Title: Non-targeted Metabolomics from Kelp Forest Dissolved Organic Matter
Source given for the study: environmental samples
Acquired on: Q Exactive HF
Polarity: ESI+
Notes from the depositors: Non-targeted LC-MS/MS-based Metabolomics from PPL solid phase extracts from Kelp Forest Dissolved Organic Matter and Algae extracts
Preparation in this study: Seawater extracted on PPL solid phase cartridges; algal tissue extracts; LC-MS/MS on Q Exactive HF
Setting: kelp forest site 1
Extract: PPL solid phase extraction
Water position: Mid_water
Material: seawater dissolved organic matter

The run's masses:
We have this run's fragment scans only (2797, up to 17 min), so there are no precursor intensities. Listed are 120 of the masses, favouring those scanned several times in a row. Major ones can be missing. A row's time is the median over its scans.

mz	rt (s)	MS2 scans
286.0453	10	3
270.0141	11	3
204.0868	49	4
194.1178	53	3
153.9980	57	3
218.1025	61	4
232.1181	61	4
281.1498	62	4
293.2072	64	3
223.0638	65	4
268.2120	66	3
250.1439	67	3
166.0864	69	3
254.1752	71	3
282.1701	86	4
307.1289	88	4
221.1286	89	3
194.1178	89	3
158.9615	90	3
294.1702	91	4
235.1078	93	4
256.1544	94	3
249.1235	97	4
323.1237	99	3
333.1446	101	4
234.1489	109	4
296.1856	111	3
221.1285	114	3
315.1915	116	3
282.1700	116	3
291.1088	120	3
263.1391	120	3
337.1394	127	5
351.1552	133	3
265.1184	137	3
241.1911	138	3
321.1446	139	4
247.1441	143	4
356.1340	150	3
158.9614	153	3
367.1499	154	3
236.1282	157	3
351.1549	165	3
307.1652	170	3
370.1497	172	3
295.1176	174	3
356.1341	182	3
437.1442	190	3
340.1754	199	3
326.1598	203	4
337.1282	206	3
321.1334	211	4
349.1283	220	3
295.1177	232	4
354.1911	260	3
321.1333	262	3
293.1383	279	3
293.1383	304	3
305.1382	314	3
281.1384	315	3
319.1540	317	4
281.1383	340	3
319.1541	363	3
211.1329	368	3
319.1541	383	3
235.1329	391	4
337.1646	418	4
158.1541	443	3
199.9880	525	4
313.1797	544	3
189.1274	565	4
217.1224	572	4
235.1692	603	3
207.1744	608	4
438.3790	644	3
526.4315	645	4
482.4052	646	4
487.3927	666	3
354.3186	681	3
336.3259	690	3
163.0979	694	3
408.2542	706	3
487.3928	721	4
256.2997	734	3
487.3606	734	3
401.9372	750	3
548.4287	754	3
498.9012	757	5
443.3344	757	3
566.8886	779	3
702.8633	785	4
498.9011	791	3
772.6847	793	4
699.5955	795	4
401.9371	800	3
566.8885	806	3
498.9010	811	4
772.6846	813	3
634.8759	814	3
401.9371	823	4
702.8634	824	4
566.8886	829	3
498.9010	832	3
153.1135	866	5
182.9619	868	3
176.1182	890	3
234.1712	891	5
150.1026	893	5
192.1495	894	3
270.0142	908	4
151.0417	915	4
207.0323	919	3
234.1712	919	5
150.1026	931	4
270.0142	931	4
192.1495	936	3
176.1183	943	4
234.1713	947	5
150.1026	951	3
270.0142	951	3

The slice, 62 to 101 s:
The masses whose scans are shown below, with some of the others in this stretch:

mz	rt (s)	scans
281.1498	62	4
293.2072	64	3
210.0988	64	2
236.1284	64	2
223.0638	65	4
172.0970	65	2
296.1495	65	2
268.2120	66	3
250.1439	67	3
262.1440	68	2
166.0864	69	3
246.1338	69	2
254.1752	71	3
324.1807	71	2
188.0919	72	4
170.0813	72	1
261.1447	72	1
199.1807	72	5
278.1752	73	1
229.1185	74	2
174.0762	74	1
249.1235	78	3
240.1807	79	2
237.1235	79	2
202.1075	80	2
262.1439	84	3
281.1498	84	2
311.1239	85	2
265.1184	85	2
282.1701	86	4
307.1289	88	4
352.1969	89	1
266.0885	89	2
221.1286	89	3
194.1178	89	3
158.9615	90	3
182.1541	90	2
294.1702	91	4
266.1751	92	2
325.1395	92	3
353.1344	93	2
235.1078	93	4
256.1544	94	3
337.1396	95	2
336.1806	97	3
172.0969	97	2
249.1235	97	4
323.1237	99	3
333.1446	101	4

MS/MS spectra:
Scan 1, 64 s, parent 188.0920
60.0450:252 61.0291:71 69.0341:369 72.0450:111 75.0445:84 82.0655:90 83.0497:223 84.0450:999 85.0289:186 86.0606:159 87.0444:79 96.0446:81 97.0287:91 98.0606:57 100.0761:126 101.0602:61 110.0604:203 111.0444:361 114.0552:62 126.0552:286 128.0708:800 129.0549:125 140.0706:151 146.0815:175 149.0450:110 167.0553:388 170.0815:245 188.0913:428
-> Ion formula C8H14NO4+; adduct and structure open. Class: Organooxygen compounds.
Peak formulas, by exact mass:
60.0450 C2H6NO+
61.0291 C2H5O2+
69.0341 C4H5O+
72.0450 C3H6NO+
75.0445 C3H7O2+
82.0655 C5H8N+
83.0497 C5H7O+
84.0450 C4H6NO+
85.0289 C4H5O2+
86.0606 C4H8NO+
87.0444 C4H7O2+
96.0446 C5H6NO+ loss of C3H8O3
97.0287 C5H5O2+ loss of C3H9NO2
98.0606 C5H8NO+ loss of C3H6O3
100.0761 C5H10NO+ loss of C3H4O3
101.0602 C5H9O2+ loss of C3H5NO2
110.0604 C6H8NO+ loss of C2H6O3
111.0444 C6H7O2+ loss of C2H7NO2
114.0552 C5H8NO2+ loss of C3H6O2
126.0552 C6H8NO2+ loss of C2H6O2
128.0708 C6H10NO2+ loss of C2H4O2
129.0549 C6H9O3+ loss of C2H5NO
140.0706 C7H10NO2+ loss of CH4O2
146.0815 C6H12NO3+ loss of C2H2O
170.0815 C8H12NO3+ loss of H2O
188.0913 precursor

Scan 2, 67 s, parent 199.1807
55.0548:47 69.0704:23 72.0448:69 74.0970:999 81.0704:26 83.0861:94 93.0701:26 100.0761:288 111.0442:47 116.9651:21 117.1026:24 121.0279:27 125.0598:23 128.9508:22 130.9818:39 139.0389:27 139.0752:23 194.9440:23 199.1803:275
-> C11H23N2O+; most likely C11H22N2O as [M+H]+. No structure assigned.
Chance of each structure for C11H22N2O [M+H]+:
0.20 3-cyclohexyl-1,1-diethylurea, CCN(CC)C(=O)NC1CCCCC1
0.80 not listed
Peak formulas, by exact mass:
55.0548 C4H7+
72.0448 C3H6NO+
74.0970 C4H12N+
83.0861 C6H11+
100.0761 C5H10NO+ loss of C6H13N
199.1803 precursor

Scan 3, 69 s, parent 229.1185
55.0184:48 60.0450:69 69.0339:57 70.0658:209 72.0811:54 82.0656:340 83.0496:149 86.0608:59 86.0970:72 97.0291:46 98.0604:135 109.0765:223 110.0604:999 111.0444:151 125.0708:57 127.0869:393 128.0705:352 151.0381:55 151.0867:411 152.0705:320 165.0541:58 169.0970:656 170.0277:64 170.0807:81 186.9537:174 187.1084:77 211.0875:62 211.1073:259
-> Ion formula C10H17N2O4+; adduct and structure open.
Chance of each structure for C10H18N2O5 [M+H-H2O]+:
0.05 CC(=O)NC1C(O)OC(C)C(O)C1NC(C)=O
0.05 2,4-diacetamido-2,4,6-trideoxy-altrose, CC(=O)NC1C(C)OC(O)C(NC(C)=O)C1O
0.90 not listed
Peak formulas, by exact mass:
55.0184 C3H3O+
60.0450 C2H6NO+
69.0339 C4H5O+
70.0658 C4H8N+
72.0811 C4H10N+
82.0656 C5H8N+
83.0496 C5H7O+
86.0608 C4H8NO+
86.0970 C5H12N+
97.0291 C5H5O2+
98.0604 C5H8NO+
109.0765 C6H9N2+
110.0604 C6H8NO+
111.0444 C6H7O2+
125.0708 C6H9N2O+
127.0869 C6H11N2O+
128.0705 C6H10NO2+
151.0867 C8H11N2O+ loss of C2H6O3
152.0705 C8H10NO2+ loss of C2H7NO2
165.0541 C9H9O3+
169.0970 C8H13N2O2+ loss of C2H4O2
170.0807 C8H12NO3+ loss of C2H5NO
187.1084 C8H15N2O3+ loss of C2H2O

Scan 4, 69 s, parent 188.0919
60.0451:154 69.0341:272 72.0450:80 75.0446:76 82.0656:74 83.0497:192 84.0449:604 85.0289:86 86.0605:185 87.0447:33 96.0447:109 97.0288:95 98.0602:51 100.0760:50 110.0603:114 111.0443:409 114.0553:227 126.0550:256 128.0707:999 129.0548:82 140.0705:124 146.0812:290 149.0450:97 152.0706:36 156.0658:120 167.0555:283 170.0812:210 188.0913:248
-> Ion formula C8H14NO4+; adduct and structure open.
Peak formulas, by exact mass:
60.0451 C2H6NO+
69.0341 C4H5O+
72.0450 C3H6NO+
75.0446 C3H7O2+
82.0656 C5H8N+
83.0497 C5H7O+
84.0449 C4H6NO+
85.0289 C4H5O2+
86.0605 C4H8NO+
96.0447 C5H6NO+ loss of C3H8O3
97.0288 C5H5O2+ loss of C3H9NO2
98.0602 C5H8NO+ loss of C3H6O3
100.0760 C5H10NO+ loss of C3H4O3
110.0603 C6H8NO+ loss of C2H6O3
111.0443 C6H7O2+ loss of C2H7NO2
114.0553 C5H8NO2+ loss of C3H6O2
126.0550 C6H8NO2+ loss of C2H6O2
128.0707 C6H10NO2+ loss of C2H4O2
129.0548 C6H9O3+ loss of C2H5NO
140.0705 C7H10NO2+ loss of CH4O2
146.0812 C6H12NO3+ loss of C2H2O
156.0658 C7H10NO3+ loss of CH4O
170.0812 C8H12NO3+ loss of H2O
188.0913 precursor

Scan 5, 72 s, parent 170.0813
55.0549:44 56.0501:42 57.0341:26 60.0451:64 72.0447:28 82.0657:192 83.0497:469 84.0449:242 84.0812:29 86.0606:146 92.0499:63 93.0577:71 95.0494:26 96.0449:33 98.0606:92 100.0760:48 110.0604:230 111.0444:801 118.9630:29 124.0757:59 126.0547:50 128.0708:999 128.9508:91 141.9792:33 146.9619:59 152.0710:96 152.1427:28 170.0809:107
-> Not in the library, but it fragments like 2-Acetamidophenol (CC(=O)Nc1ccccc1O) offset by +18.0106 = +H2O. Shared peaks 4, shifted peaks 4. That gives C8H12NO3+. Treat the relationship as a lead only.
Peak formulas, by exact mass:
82.0657 C5H8N+ loss of C3H4O3
83.0497 C5H7O+ loss of C3H5NO2
92.0499 C6H6N+ loss of C2H6O3
98.0606 C5H8NO+ loss of C3H4O2
100.0760 C5H10NO+ loss of C3H2O2
110.0604 C6H8NO+ loss of C2H4O2
111.0444 C6H7O2+ loss of C2H5NO
128.0708 C6H10NO2+ loss of C2H2O
152.0710 C8H10NO2+ loss of H2O
170.0809 precursor

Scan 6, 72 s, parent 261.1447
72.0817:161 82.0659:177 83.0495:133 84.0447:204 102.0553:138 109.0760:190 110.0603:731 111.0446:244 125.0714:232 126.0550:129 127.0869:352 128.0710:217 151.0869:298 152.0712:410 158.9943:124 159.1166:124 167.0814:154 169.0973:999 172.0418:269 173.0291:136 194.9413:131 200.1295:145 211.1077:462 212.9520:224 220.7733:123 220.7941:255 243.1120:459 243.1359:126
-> C11H21N2O5+; most likely C11H20N2O5 as [M+H]+. No structure assigned. Class: Organooxygen compounds.
Peak formulas, by exact mass:
72.0817 C4H10N+
82.0659 C5H8N+
83.0495 C5H7O+
84.0447 C4H6NO+
102.0553 C4H8NO2+
109.0760 C6H9N2+
110.0603 C6H8NO+
111.0446 C6H7O2+
125.0714 C6H9N2O+
126.0550 C6H8NO2+
127.0869 C6H11N2O+
128.0710 C6H10NO2+
151.0869 C8H11N2O+
152.0712 C8H10NO2+
167.0814 C8H11N2O2+
169.0973 C8H13N2O2+ loss of C3H8O3
200.1295 C10H18NO3+ loss of CH3NO2
211.1077 C10H15N2O3+

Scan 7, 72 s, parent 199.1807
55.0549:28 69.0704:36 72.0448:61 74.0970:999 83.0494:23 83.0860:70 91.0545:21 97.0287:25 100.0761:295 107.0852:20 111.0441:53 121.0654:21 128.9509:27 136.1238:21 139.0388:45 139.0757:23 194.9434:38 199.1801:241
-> C11H23N2O+; most likely C11H22N2O as [M+H]+. No structure assigned. Class: Organic carbonic acids and derivatives.
Chance of each structure for C11H22N2O [M+H]+:
0.20 3-cyclohexyl-1,1-diethylurea, CCN(CC)C(=O)NC1CCCCC1
0.80 not listed
Peak formulas, by exact mass:
72.0448 C3H6NO+
74.0970 C4H12N+
83.0860 C6H11+
100.0761 C5H10NO+ loss of C6H13N
199.1801 precursor

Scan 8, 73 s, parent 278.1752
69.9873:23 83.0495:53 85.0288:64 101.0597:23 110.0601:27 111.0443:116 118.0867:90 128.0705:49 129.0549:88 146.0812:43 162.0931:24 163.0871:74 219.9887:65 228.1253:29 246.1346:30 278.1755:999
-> Ion formula C16H24NO3+; adduct and structure open.
Peak formulas, by exact mass:
83.0495 C5H7O+
85.0288 C4H5O2+
101.0597 C5H9O2+
110.0601 C6H8NO+
111.0443 C6H7O2+
118.0867 C5H12NO2+
128.0705 C6H10NO2+
129.0549 C6H9O3+
146.0812 C6H12NO3+
278.1755 precursor

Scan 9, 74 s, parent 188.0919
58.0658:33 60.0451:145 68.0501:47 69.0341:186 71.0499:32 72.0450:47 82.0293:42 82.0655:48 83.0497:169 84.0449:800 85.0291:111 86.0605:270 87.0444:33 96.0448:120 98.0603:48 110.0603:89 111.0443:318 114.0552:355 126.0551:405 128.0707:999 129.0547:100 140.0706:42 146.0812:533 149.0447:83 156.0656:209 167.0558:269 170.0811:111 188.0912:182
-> Ion formula C8H14NO4+; adduct and structure open.
Peak formulas, by exact mass:
60.0451 C2H6NO+
68.0501 C4H6N+
69.0341 C4H5O+
72.0450 C3H6NO+
82.0293 C4H4NO+
82.0655 C5H8N+
83.0497 C5H7O+
84.0449 C4H6NO+
85.0291 C4H5O2+
86.0605 C4H8NO+
96.0448 C5H6NO+ loss of C3H8O3
98.0603 C5H8NO+ loss of C3H6O3
110.0603 C6H8NO+ loss of C2H6O3
111.0443 C6H7O2+ loss of C2H7NO2
114.0552 C5H8NO2+ loss of C3H6O2
126.0551 C6H8NO2+ loss of C2H6O2
128.0707 C6H10NO2+ loss of C2H4O2
129.0547 C6H9O3+ loss of C2H5NO
140.0706 C7H10NO2+ loss of CH4O2
146.0812 C6H12NO3+ loss of C2H2O
156.0656 C7H10NO3+ loss of CH4O
170.0811 C8H12NO3+ loss of H2O
188.0912 precursor

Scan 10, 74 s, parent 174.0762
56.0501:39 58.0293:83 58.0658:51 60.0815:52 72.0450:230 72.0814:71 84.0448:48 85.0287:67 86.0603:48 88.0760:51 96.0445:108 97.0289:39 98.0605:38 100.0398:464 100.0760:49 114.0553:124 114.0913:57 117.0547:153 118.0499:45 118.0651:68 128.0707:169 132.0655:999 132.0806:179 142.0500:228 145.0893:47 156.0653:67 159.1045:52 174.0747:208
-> Ion formula C7H12NO4+; adduct and structure open.
Peak formulas, by exact mass:
58.0293 C2H4NO+
58.0658 C3H8N+
60.0815 C3H10N+
72.0450 C3H6NO+
72.0814 C4H10N+
84.0448 C4H6NO+ loss of C3H6O3
85.0287 C4H5O2+ loss of C3H7NO2
86.0603 C4H8NO+ loss of C3H4O3
88.0760 C4H10NO+ loss of C3H2O3
96.0445 C5H6NO+ loss of C2H6O3
100.0398 C4H6NO2+ loss of C3H6O2
100.0760 C5H10NO+ loss of C2H2O3
114.0553 C5H8NO2+ loss of C2H4O2
117.0547 C5H9O3+ loss of C2H3NO
118.0499 C4H8NO3+ loss of C3H4O
128.0707 C6H10NO2+ loss of CH2O2
132.0655 C5H10NO3+ loss of C2H2O
142.0500 C6H8NO3+ loss of CH4O
156.0653 C7H10NO3+ loss of H2O
174.0747 precursor

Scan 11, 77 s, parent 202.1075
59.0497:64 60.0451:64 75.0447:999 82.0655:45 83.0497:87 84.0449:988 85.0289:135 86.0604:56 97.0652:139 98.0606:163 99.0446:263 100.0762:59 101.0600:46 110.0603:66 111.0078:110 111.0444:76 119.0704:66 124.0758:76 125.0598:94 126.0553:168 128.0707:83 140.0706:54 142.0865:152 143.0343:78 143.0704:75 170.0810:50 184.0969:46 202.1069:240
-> Ion formula C9H16NO4+; adduct and structure open.
Peak formulas, by exact mass:
59.0497 C3H7O+
60.0451 C2H6NO+
75.0447 C3H7O2+
82.0655 C5H8N+
83.0497 C5H7O+
84.0449 C4H6NO+
85.0289 C4H5O2+
86.0604 C4H8NO+
97.0652 C6H9O+
98.0606 C5H8NO+
99.0446 C5H7O2+
100.0762 C5H10NO+
101.0600 C5H9O2+
110.0603 C6H8NO+ loss of C3H8O3
111.0078 C5H3O3+
111.0444 C6H7O2+ loss of C3H9NO2
119.0704 C5H11O3+ loss of C4H5NO
124.0758 C7H10NO+ loss of C2H6O3
125.0598 C7H9O2+ loss of C2H7NO2
126.0553 C6H8NO2+ loss of C3H8O2
128.0707 C6H10NO2+ loss of C3H6O2
140.0706 C7H10NO2+ loss of C2H6O2
142.0865 C7H12NO2+ loss of C2H4O2
143.0343 C6H7O4+ loss of C3H9N
143.0704 C7H11O3+ loss of C2H5NO
170.0810 C8H12NO3+ loss of CH4O
184.0969 C9H14NO3+ loss of H2O
202.1069 precursor

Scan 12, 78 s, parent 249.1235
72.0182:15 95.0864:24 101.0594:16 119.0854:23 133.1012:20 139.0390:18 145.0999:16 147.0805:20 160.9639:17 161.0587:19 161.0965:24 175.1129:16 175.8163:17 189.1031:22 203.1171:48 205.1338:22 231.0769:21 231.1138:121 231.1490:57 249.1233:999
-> Ion formula C13H17N2O3+; adduct and structure open.
Peak formulas, by exact mass:
95.0864 C7H11+
101.0594 C5H9O2+
119.0854 C9H11+
133.1012 C10H13+
139.0390 C7H7O3+
147.0805 C10H11O+
161.0965 C11H13O+ loss of C2H4N2O2
175.1129 C12H15O+ loss of CH2N2O2
189.1031 C11H13N2O+ loss of C2H4O2
205.1338 C12H17N2O+ loss of CO2
231.1138 C13H15N2O2+ loss of H2O
249.1233 precursor

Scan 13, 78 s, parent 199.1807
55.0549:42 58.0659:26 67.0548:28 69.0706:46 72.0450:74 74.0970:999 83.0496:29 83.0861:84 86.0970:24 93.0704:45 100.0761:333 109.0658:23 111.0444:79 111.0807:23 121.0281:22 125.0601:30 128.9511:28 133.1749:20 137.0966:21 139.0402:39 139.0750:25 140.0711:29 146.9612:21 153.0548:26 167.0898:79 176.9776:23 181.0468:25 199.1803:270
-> C11H23N2O+; most likely C11H22N2O as [M+H]+. No structure assigned.
Chance of each structure for C11H22N2O [M+H]+:
0.20 3-cyclohexyl-1,1-diethylurea, CCN(CC)C(=O)NC1CCCCC1
0.80 not listed
Peak formulas, by exact mass:
55.0549 C4H7+
69.0706 C5H9+
72.0450 C3H6NO+
74.0970 C4H12N+
83.0861 C6H11+
93.0704 C7H9+
100.0761 C5H10NO+ loss of C6H13N
199.1803 precursor

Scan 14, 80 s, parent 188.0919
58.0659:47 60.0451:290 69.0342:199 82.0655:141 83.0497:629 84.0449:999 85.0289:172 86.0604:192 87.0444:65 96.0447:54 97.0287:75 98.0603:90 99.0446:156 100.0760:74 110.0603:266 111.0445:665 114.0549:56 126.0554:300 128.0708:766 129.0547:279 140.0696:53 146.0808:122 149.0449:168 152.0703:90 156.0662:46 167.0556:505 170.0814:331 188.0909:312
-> Ion formula C8H14NO4+; adduct and structure open.
Peak formulas, by exact mass:
58.0659 C3H8N+
60.0451 C2H6NO+
69.0342 C4H5O+
82.0655 C5H8N+
83.0497 C5H7O+
84.0449 C4H6NO+
85.0289 C4H5O2+
86.0604 C4H8NO+
87.0444 C4H7O2+
96.0447 C5H6NO+ loss of C3H8O3
97.0287 C5H5O2+ loss of C3H9NO2
98.0603 C5H8NO+ loss of C3H6O3
99.0446 C5H7O2+ loss of C3H7NO2
100.0760 C5H10NO+ loss of C3H4O3
110.0603 C6H8NO+ loss of C2H6O3
111.0445 C6H7O2+ loss of C2H7NO2
114.0549 C5H8NO2+ loss of C3H6O2
126.0554 C6H8NO2+ loss of C2H6O2
128.0708 C6H10NO2+ loss of C2H4O2
129.0547 C6H9O3+ loss of C2H5NO
146.0808 C6H12NO3+ loss of C2H2O
152.0703 C8H10NO2+ loss of 2 H2O
156.0662 C7H10NO3+ loss of CH4O
170.0814 C8H12NO3+ loss of H2O
188.0909 precursor

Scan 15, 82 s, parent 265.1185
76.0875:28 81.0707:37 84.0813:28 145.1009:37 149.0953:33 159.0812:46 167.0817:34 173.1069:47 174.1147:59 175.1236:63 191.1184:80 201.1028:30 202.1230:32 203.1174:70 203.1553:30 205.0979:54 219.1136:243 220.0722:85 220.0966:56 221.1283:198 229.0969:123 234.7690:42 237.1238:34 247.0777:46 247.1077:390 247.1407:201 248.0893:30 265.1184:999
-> Ion formula C13H17N2O4+; adduct and structure open.
Peak formulas, by exact mass:
81.0707 C6H9+
84.0813 C5H10N+
145.1009 C11H13+
159.0812 C11H11O+
167.0817 C8H11N2O2+ loss of C5H6O2
173.1069 C11H13N2+ loss of C2H4O4
174.1147 C11H14N2+•
175.1236 C11H15N2+ loss of C2H2O4
191.1184 C11H15N2O+ loss of C2H2O3
201.1028 C12H13N2O+ loss of CH2O2 + H2O
205.0979 C11H13N2O2+ loss of C2H4O2
219.1136 C12H15N2O2+ loss of CH2O2
220.0966 C12H14NO3+ loss of CH3NO
221.1283 C12H17N2O2+ loss of CO2
229.0969 C13H13N2O2+ loss of 2 H2O
237.1238 C12H17N2O3+ loss of CO
247.1077 C13H15N2O3+ loss of H2O
265.1184 precursor

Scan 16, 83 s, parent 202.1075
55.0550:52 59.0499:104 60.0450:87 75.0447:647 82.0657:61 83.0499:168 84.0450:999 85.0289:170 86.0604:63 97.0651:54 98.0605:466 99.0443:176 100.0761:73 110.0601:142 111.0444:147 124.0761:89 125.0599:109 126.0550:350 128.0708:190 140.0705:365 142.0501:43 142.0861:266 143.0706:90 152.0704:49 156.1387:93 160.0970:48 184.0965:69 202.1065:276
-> Ion formula C9H16NO4+; adduct and structure open.
Peak formulas, by exact mass:
55.0550 C4H7+
59.0499 C3H7O+
60.0450 C2H6NO+
75.0447 C3H7O2+
82.0657 C5H8N+
83.0499 C5H7O+
84.0450 C4H6NO+
85.0289 C4H5O2+
86.0604 C4H8NO+
97.0651 C6H9O+
98.0605 C5H8NO+
99.0443 C5H7O2+
100.0761 C5H10NO+
110.0601 C6H8NO+ loss of C3H8O3
111.0444 C6H7O2+ loss of C3H9NO2
124.0761 C7H10NO+ loss of C2H6O3
125.0599 C7H9O2+ loss of C2H7NO2
126.0550 C6H8NO2+ loss of C3H8O2
128.0708 C6H10NO2+ loss of C3H6O2
140.0705 C7H10NO2+ loss of C2H6O2
142.0501 C6H8NO3+ loss of C3H8O
142.0861 C7H12NO2+ loss of C2H4O2
143.0706 C7H11O3+ loss of C2H5NO
152.0704 C8H10NO2+
160.0970 C7H14NO3+ loss of C2H2O
184.0965 C9H14NO3+ loss of H2O
202.1065 precursor

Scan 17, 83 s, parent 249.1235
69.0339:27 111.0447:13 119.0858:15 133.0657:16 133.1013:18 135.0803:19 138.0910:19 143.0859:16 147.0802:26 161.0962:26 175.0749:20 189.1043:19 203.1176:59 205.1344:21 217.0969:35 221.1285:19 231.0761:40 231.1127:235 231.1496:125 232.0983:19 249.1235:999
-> Ion formula C13H17N2O3+; adduct and structure open.
Peak formulas, by exact mass:
69.0339 C4H5O+
111.0447 C6H7O2+
119.0858 C9H11+
133.0657 C9H9O+
133.1013 C10H13+
135.0803 C9H11O+
138.0910 C8H12NO+
143.0859 C11H11+
147.0802 C10H11O+
161.0962 C11H13O+ loss of C2H4N2O2
175.0749 C11H11O2+ loss of C2H6N2O
203.1176 C12H15N2O+ loss of CH2O2
205.1344 C12H17N2O+ loss of CO2
217.0969 C12H13N2O2+ loss of CH4O
221.1285 C12H17N2O2+ loss of CO
231.1127 C13H15N2O2+ loss of H2O
232.0983 C13H14NO3+ loss of NH3
249.1235 precursor

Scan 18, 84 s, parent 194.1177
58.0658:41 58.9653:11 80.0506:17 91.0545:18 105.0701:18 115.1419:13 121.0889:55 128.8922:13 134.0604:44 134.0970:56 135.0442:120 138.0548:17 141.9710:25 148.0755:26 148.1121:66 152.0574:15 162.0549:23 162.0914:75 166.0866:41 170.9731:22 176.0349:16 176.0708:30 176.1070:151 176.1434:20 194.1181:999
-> Ion formula C11H16NO2+; adduct and structure open.
Peak formulas, by exact mass:
58.0658 C3H8N+
80.0506 C5H6N+
91.0545 C7H7+
105.0701 C8H9+ loss of C3H7NO2
121.0889 C8H11N+•
134.0604 C8H8NO+ loss of C3H8O
134.0970 C9H12N+ loss of C2H4O2
135.0442 C8H7O2+ loss of C3H9N
138.0548 C7H8NO2+ loss of C4H8
148.0755 C9H10NO+ loss of C2H6O
148.1121 C10H14N+ loss of CH2O2
162.0914 C10H12NO+ loss of CH4O
166.0866 C9H12NO2+ loss of C2H4
176.1070 C11H14NO+ loss of H2O
194.1181 precursor

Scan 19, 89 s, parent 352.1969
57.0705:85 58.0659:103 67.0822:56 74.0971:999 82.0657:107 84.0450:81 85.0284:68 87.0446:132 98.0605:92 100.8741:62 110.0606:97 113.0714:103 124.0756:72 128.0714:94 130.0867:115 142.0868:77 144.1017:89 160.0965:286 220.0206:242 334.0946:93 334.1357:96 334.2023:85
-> C15H30NO8+; most likely C15H29NO8 as [M+H]+. No structure assigned. A better scan would help confirm this.
Peak formulas, by exact mass:
57.0705 C4H9+
58.0659 C3H8N+
74.0971 C4H12N+
82.0657 C5H8N+
84.0450 C4H6NO+
85.0284 C4H5O2+
87.0446 C4H7O2+
98.0605 C5H8NO+
110.0606 C6H8NO+
124.0756 C7H10NO+
128.0714 C6H10NO2+
130.0867 C6H12NO2+
142.0868 C7H12NO2+
144.1017 C7H14NO2+
160.0965 C7H14NO3+

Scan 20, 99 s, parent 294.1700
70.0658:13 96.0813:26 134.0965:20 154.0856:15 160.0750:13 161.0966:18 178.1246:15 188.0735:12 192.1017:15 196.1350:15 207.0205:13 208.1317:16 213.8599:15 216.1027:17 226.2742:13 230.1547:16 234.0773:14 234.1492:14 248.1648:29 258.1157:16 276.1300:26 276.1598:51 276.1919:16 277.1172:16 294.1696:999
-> Ion formula C16H24NO4+; adduct and structure open.
Peak formulas, by exact mass:
70.0658 C4H8N+
96.0813 C6H10N+
134.0965 C9H12N+
161.0966 C11H13O+
192.1017 C11H14NO2+
216.1027 C13H14NO2+
230.1547 C15H20NO+ loss of CH2O2 + H2O
234.1492 C14H20NO2+ loss of C2H4O2
248.1648 C15H22NO2+ loss of CH2O2
276.1598 C16H22NO3+ loss of H2O
294.1696 precursor

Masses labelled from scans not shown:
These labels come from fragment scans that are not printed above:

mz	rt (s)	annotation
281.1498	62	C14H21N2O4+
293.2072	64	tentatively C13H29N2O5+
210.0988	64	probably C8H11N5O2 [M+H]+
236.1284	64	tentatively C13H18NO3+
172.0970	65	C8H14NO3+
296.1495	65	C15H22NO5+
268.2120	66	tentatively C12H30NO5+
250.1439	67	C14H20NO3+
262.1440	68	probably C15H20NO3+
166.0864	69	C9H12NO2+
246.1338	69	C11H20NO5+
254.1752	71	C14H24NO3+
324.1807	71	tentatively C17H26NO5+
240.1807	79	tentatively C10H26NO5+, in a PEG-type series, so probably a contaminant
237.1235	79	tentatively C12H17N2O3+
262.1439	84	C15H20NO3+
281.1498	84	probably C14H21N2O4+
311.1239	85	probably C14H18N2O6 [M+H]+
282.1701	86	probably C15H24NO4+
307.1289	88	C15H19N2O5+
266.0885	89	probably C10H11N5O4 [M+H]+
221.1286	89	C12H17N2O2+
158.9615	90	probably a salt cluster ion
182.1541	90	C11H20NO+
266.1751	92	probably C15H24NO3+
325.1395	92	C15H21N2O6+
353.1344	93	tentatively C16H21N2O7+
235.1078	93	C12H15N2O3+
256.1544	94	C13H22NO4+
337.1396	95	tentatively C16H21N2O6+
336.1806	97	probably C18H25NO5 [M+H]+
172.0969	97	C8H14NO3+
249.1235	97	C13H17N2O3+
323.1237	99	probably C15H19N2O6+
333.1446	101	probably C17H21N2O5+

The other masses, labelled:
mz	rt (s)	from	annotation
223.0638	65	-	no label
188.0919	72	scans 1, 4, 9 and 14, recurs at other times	C8H14NO4+ (perhaps background, or a peak's tail)
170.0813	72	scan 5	C8H12NO3+
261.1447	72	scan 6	probably C11H20N2O5 [M+H]+
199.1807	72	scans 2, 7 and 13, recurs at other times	probably C11H22N2O [M+H]+ (perhaps background, or a peak's tail)
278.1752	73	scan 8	C16H24NO3+
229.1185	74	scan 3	C10H17N2O4+
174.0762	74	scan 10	C7H12NO4+
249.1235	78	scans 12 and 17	C13H17N2O3+
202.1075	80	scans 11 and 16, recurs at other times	C9H16NO4+ (perhaps background, or a peak's tail)
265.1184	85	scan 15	C13H17N2O4+
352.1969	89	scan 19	probably C15H29NO8 [M+H]+
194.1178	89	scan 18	C11H16NO2+
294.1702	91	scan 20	C16H24NO4+